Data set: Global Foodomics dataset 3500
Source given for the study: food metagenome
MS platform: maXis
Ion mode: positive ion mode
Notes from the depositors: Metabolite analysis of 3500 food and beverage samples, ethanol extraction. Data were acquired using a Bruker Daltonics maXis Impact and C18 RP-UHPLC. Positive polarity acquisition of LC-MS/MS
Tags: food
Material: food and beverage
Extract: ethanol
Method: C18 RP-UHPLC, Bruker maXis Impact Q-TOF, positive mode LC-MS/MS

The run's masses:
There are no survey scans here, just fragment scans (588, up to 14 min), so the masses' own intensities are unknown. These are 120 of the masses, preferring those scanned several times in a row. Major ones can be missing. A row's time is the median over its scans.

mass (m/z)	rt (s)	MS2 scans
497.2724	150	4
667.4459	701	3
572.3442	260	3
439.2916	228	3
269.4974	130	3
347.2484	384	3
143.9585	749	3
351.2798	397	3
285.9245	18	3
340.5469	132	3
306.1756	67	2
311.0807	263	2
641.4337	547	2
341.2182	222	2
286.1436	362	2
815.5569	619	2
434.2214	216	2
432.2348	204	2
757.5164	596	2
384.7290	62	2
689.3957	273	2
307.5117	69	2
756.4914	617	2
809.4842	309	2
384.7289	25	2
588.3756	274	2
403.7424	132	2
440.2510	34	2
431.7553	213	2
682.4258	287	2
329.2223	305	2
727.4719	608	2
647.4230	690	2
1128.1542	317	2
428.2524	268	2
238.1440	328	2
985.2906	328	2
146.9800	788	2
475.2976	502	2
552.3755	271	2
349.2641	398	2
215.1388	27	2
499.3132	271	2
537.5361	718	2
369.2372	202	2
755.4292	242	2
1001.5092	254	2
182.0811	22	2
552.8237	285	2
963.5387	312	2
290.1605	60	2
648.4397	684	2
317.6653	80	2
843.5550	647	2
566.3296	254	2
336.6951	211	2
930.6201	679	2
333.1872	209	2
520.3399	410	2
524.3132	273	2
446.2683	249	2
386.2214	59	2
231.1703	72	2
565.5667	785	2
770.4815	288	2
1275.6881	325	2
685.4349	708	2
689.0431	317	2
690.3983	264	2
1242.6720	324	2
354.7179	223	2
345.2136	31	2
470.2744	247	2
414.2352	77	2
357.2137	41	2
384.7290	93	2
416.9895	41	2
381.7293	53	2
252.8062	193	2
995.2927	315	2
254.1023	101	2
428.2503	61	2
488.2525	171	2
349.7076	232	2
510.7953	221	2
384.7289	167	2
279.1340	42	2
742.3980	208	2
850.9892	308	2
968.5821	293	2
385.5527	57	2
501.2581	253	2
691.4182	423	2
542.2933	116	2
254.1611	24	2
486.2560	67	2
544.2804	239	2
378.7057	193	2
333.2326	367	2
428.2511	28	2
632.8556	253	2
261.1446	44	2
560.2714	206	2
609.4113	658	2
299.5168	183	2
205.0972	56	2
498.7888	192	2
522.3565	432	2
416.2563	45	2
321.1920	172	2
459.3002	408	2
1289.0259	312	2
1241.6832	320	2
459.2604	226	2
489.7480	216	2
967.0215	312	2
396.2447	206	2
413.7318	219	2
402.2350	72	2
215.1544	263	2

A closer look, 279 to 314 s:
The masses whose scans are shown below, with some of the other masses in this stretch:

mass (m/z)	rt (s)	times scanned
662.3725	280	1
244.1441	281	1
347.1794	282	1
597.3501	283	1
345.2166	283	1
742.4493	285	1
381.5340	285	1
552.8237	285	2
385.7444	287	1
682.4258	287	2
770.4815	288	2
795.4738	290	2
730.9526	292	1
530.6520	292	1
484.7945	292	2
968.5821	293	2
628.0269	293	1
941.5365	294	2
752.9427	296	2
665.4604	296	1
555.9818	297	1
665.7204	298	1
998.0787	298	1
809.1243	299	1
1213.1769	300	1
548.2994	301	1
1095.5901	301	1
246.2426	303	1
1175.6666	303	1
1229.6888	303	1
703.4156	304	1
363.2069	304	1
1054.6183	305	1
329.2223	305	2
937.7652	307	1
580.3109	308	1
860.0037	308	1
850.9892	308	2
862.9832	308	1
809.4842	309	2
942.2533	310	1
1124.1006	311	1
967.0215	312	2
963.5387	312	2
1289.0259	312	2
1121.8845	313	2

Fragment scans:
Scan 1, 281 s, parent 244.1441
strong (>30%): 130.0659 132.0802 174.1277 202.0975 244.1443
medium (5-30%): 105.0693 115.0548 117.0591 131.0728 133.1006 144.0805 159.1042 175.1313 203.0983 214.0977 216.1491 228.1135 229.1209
C14H18N3O+; most likely C14H17N3O as [M+H]+. No structure assigned. Estimated probability 0.99.
Structure candidates for C14H17N3O [M+H]+, most likely first: CC(C)c1ccc(C=C2C(=O)N=C(N)N2C)cc1 0.15; other 0.85
Assigned peaks: m/z 105.0693 C8H9+; m/z 115.0548 C9H7+; m/z 130.0659 C9H8N+; m/z 131.0728 C9H9N+•; m/z 132.0802 C9H10N+; m/z 133.1006 C10H13+; m/z 144.0805 C10H10N+; m/z 159.1042 C11H13N+•; m/z 174.1277 C12H16N+ (C2H2N2O lost); m/z 202.0975 C11H12N3O+ (C3H6 lost); m/z 214.0977 C12H12N3O+ (C2H6 lost); m/z 216.1491 C13H18N3+ (CO lost); m/z 228.1135 C13H14N3O+ (CH4 lost); m/z 229.1209 C13H15N3O+•; m/z 244.1443 C14H18N3O+ (precursor)

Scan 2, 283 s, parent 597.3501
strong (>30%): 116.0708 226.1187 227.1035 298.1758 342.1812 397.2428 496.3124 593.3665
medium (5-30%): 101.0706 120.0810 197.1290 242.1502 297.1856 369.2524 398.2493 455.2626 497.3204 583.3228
By mass alone: 120.0810 C8H10N+, 116.0708 C5H10NO2+, 101.0706 C4H9N2O+. Formula: undetermined. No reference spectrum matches.

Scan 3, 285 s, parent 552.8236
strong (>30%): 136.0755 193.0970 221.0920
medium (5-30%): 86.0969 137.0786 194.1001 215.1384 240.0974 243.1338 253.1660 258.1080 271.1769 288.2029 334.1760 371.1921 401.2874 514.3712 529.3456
By mass alone: 136.0755 C8H10NO+, 86.0969 C5H12N+. Formula: undetermined. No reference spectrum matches.

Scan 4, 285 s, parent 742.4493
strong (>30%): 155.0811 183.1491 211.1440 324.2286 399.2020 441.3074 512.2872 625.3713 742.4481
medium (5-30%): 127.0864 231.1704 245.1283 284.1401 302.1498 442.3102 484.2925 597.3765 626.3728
Tentatively CCC(C)C(NC(=O)C(NC(=O)C1CCCN1C(=O)C(Cc1ccccc1)NC(=O)C1CCCN1C(=O)CN)C(C)CC)C(=O)NC(C(=O)O)C(C)C or a related isomer (C38H59N7O8, [M+H]+). Estimated probability 0.52.
Structure candidates for C38H59N7O8 [M+H]+, most likely first: CCC(C)C(NC(=O)C(NC(=O)C1CCCN1C(=O)C(Cc1ccccc1)NC(=O)C1CCCN1C(=O)CN)C(C)CC)C(=O)NC(C(=O)O)C(C)C 0.42; CCC(C)C(NC(=O)C1CCCN1C(=O)C(Cc1ccccc1)NC(=O)C1CCCN1C(=O)CN)C(=O)NC(CC(C)C)C(=O)NC(C(=O)O)C(C)C 0.12; other 0.46
Assigned peaks: m/z 127.0864 C6H11N2O+; m/z 155.0811 C7H11N2O2+; m/z 183.1491 C10H19N2O+; m/z 211.1440 C11H19N2O2+; m/z 231.1704 C11H23N2O3+; m/z 245.1283 C14H17N2O2+; m/z 284.1401 C16H18N3O2+; m/z 302.1498 C16H20N3O3+; m/z 324.2286 C17H30N3O3+; m/z 441.3074 C22H41N4O5+; m/z 484.2925 C26H38N5O4+; m/z 512.2872 C27H38N5O5+; m/z 597.3765 C32H49N6O5+; m/z 625.3713 C33H49N6O6+; m/z 742.4481 C38H60N7O8+ (precursor)

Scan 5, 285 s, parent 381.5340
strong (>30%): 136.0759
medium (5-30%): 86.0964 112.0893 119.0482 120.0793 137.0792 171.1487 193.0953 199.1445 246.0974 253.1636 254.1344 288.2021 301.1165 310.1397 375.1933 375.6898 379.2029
By mass alone: 136.0759 C8H10NO+, 86.0964 C5H12N+. Formula: undetermined. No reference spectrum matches.

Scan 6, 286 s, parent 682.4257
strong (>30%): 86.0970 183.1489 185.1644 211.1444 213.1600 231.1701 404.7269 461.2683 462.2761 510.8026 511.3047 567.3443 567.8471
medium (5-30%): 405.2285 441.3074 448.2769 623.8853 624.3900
Formula: undetermined. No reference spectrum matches.

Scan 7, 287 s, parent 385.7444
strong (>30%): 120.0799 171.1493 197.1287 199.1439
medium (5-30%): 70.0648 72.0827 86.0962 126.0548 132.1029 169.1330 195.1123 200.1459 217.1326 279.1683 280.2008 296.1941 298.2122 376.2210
By mass alone: 171.1493 C9H19N2O+, 126.0548 C6H8NO2+, 86.0962 C5H12N+, 70.0648 C4H8N+. Formula: undetermined. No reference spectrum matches.

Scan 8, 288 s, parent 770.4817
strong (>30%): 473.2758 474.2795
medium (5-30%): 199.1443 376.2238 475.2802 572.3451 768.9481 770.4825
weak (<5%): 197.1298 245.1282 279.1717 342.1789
C40H64N7O8+; most likely C40H63N7O8 as [M+H]+. No structure assigned. Estimated probability 0.96.
Structure candidates for C40H63N7O8 [M+H]+, most likely first: CC(C)CC(NC(=O)C(Cc1ccccc1)NC(=O)C1CCCN1C(=O)C1CCCN1C(=O)C(NC(=O)C(NC(=O)C(N)C(C)C)C(C)C)C(C)C)C(=O)O (in silico) 0.15; other 0.85
Assigned peaks: m/z 199.1443 C10H19N2O2+; m/z 245.1282 C14H17N2O2+; m/z 473.2758 C25H37N4O5+; m/z 572.3451 C30H46N5O6+; m/z 770.4825 C40H64N7O8+ (precursor)

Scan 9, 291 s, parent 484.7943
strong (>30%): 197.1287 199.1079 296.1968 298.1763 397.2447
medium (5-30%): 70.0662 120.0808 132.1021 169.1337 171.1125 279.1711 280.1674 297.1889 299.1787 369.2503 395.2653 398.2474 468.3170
By mass alone: 171.1125 C8H15N2O2+, 169.1337 C9H17N2O+, 132.1021 C6H14NO2+, 120.0808 C8H10N+. Formula: undetermined. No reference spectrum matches.

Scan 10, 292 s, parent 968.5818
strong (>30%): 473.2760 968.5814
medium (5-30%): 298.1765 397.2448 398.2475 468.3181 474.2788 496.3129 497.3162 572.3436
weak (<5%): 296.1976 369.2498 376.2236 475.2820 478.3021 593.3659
Tentatively CC(C)CC(NC(=O)C(Cc1ccccc1)NC(=O)C1CCCN1C(=O)C1CCCN1C(=O)C(NC(=O)C(NC(=O)C(NC(=O)C1CCCN1C(=O)C(N)C(C)O)C(C)C)C(C)C)C(C)C)C(=O)O or a related isomer (C49H77N9O11, [M+H]+). Estimated probability 0.51.
Structure candidates for C49H77N9O11 [M+H]+, most likely first: CC(C)CC(NC(=O)C(Cc1ccccc1)NC(=O)C1CCCN1C(=O)C1CCCN1C(=O)C(NC(=O)C(NC(=O)C(NC(=O)C1CCCN1C(=O)C(N)C(C)O)C(C)C)C(C)C)C(C)C)C(=O)O 0.38; other 0.62
Assigned peaks: m/z 298.1765 C14H24N3O4+; m/z 397.2448 C19H33N4O5+; m/z 968.5814 C49H78N9O11+ (precursor)

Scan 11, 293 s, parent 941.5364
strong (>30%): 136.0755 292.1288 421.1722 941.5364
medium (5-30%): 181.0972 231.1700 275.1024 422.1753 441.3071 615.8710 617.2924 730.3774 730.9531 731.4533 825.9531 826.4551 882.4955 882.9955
By mass alone: 136.0755 C8H10NO+. Formula: undetermined. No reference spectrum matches.

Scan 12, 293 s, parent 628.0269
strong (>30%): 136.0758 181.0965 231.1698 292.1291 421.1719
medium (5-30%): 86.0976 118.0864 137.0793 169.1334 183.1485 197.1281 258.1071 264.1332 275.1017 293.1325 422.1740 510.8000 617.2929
By mass alone: 169.1334 C9H17N2O+, 136.0758 C8H10NO+, 118.0864 C5H12NO2+. Formula: undetermined. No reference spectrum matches.

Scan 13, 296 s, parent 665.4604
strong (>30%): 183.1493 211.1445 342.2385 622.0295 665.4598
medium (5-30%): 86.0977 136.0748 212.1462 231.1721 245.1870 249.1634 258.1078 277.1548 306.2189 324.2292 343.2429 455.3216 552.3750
C34H61N6O7+; most likely C34H60N6O7 as [M+H]+. No structure assigned. Estimated probability 0.97.
Assigned peaks: m/z 136.0748 C8H10NO+; m/z 183.1493 C10H19N2O+; m/z 211.1445 C11H19N2O2+; m/z 245.1870 C12H25N2O3+; m/z 249.1634 C19H21+; m/z 258.1078 C10H16N3O5+; m/z 277.1548 C15H21N2O3+; m/z 324.2292 C17H30N3O3+; m/z 342.2385 C17H32N3O4+; m/z 552.3750 C28H50N5O6+; m/z 665.4598 C34H61N6O7+ (precursor)

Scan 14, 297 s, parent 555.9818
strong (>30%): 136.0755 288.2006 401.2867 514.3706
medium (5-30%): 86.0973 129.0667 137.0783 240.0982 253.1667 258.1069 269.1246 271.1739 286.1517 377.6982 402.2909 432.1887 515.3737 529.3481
By mass alone: 136.0755 C8H10NO+. Formula: undetermined. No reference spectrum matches.

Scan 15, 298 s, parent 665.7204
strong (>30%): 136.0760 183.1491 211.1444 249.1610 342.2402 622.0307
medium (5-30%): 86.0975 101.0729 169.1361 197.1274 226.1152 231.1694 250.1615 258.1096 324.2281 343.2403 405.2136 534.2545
By mass alone: 136.0760 C8H10NO+. Formula: undetermined. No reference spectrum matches.

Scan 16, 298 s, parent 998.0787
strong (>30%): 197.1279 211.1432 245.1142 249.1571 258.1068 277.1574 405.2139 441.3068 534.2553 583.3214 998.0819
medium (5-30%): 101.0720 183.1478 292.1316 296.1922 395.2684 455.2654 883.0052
Formula: undetermined. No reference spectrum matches.

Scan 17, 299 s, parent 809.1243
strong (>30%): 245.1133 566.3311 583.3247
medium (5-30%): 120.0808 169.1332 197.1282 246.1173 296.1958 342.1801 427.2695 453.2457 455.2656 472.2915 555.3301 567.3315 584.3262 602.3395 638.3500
By mass alone: 169.1332 C9H17N2O+, 120.0808 C8H10N+. Formula: undetermined. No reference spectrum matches.

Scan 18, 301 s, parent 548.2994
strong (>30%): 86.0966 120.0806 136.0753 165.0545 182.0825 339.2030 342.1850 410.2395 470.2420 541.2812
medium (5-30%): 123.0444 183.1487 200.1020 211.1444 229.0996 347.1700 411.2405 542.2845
By mass alone: 123.0444 C7H7O2+, 120.0806 C8H10N+, 86.0966 C5H12N+. Formula: undetermined. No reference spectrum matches.

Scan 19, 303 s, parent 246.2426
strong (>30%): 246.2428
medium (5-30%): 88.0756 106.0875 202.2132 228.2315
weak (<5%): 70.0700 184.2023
The ion is C14H32NO2+. A better scan would help confirm this. Estimated probability 0.98.
Assigned peaks: m/z 228.2315 C14H30NO+ (H2O lost); m/z 246.2428 C14H32NO2+ (precursor)

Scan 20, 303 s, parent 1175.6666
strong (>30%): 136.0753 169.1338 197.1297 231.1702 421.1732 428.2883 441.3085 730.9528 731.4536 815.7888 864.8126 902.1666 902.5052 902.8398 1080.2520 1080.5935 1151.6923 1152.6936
By mass alone: 169.1338 C9H17N2O+. Formula: undetermined. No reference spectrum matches.

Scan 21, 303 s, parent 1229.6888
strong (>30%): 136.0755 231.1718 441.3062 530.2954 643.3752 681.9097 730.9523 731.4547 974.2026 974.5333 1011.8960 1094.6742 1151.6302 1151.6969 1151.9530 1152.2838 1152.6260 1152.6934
By mass alone: 136.0755 C8H10NO+. Formula: undetermined. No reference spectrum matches.

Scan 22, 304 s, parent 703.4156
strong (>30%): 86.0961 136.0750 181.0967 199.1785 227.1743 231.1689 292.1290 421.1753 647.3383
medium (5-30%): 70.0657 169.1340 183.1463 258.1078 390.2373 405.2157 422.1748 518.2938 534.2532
By mass alone: 169.1340 C9H17N2O+, 86.0961 C5H12N+. Formula: undetermined. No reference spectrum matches.

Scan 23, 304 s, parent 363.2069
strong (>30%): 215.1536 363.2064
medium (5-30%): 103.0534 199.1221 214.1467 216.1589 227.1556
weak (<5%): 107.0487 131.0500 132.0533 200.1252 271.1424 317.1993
C23H27N2O2+; most likely C23H26N2O2 as [M+H]+. No structure assigned. Estimated probability 0.85.
Assigned peaks: m/z 103.0534 C8H7+; m/z 107.0487 C7H7O+; m/z 131.0500 C9H7O+; m/z 199.1221 C13H15N2+; m/z 214.1467 C14H18N2+•; m/z 215.1536 C14H19N2+; m/z 363.2064 C23H27N2O2+ (precursor)

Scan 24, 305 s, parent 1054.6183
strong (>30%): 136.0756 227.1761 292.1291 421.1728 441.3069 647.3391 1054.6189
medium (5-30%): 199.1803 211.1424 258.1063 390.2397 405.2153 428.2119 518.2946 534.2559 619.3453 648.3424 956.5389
By mass alone: 136.0756 C8H10NO+. Formula: undetermined. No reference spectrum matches.

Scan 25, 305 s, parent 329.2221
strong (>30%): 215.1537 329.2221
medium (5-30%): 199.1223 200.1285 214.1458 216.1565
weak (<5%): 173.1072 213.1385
Tentative composition C20H29N2O2+. Estimated probability 0.65.
Assigned peaks: m/z 199.1223 C13H15N2+; m/z 213.1385 C14H17N2+; m/z 214.1458 C14H18N2+•; m/z 215.1537 C14H19N2+; m/z 329.2221 C20H29N2O2+ (precursor)

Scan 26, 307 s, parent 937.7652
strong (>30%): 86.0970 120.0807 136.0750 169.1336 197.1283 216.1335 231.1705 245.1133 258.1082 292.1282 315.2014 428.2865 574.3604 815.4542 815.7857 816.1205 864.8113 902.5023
By mass alone: 169.1336 C9H17N2O+, 120.0807 C8H10N+. Formula: undetermined. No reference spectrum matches.

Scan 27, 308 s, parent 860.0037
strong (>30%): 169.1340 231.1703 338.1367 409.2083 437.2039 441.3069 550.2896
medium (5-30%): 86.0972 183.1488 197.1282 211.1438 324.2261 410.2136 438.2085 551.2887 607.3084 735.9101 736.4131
By mass alone: 169.1340 C9H17N2O+. Formula: undetermined. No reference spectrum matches.

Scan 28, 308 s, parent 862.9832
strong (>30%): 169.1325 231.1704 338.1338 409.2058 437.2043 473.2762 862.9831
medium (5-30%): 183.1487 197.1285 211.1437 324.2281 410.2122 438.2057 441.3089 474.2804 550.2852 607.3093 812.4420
Formula: undetermined. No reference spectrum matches.

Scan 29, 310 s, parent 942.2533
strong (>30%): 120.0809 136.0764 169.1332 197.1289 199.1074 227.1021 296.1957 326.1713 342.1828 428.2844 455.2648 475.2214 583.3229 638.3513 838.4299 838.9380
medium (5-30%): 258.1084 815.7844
By mass alone: 169.1332 C9H17N2O+, 120.0809 C8H10N+. Formula: undetermined. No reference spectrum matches.

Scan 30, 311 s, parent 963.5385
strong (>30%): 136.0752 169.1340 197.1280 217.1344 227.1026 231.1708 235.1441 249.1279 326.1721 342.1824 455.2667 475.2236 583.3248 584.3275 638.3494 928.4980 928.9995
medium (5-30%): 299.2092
By mass alone: 169.1340 C9H17N2O+. Formula: undetermined. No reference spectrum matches.

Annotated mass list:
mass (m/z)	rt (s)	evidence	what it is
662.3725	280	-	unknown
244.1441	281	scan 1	probably C14H17N3O [M+H]+
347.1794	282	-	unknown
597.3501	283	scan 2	unknown
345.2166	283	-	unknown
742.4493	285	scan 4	tentatively CCC(C)C(NC(=O)C(NC(=O)C1CCCN1C(=O)C(Cc1ccccc1)NC(=O)C1CCCN1C(=O)CN)C(C)CC)C(=O)NC(C(=O)O)C(C)C or an isomer, C38H59N7O8 [M+H]+
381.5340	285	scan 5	unknown
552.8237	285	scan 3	unknown
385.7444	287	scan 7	unknown
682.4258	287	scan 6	unknown
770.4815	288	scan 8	probably C40H63N7O8 [M+H]+
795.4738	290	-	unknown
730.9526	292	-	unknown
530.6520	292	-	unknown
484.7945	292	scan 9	unknown
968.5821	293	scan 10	tentatively CC(C)CC(NC(=O)C(Cc1ccccc1)NC(=O)C1CCCN1C(=O)C1CCCN1C(=O)C(NC(=O)C(NC(=O)C(NC(=O)C1CCCN1C(=O)C(N)C(C)O)C(C)C)C(C)C)C(C)C)C(=O)O or an isomer, C49H77N9O11 [M+H]+
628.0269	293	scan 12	unknown
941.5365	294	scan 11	unknown
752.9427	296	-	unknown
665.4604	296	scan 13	probably C34H60N6O7 [M+H]+
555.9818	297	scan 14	unknown
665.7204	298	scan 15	unknown
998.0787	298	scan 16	unknown
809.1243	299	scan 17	unknown
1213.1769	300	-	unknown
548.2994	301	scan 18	unknown
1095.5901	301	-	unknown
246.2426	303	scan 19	probably C14H32NO2+
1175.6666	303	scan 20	unknown
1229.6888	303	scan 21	unknown
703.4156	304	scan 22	unknown
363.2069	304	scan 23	probably C23H26N2O2 [M+H]+
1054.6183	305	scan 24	unknown
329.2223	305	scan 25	tentatively C20H29N2O2+
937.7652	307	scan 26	unknown
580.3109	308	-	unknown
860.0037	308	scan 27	unknown
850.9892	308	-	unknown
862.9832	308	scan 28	unknown
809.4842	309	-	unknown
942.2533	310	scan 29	unknown
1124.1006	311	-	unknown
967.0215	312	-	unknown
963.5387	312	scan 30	unknown
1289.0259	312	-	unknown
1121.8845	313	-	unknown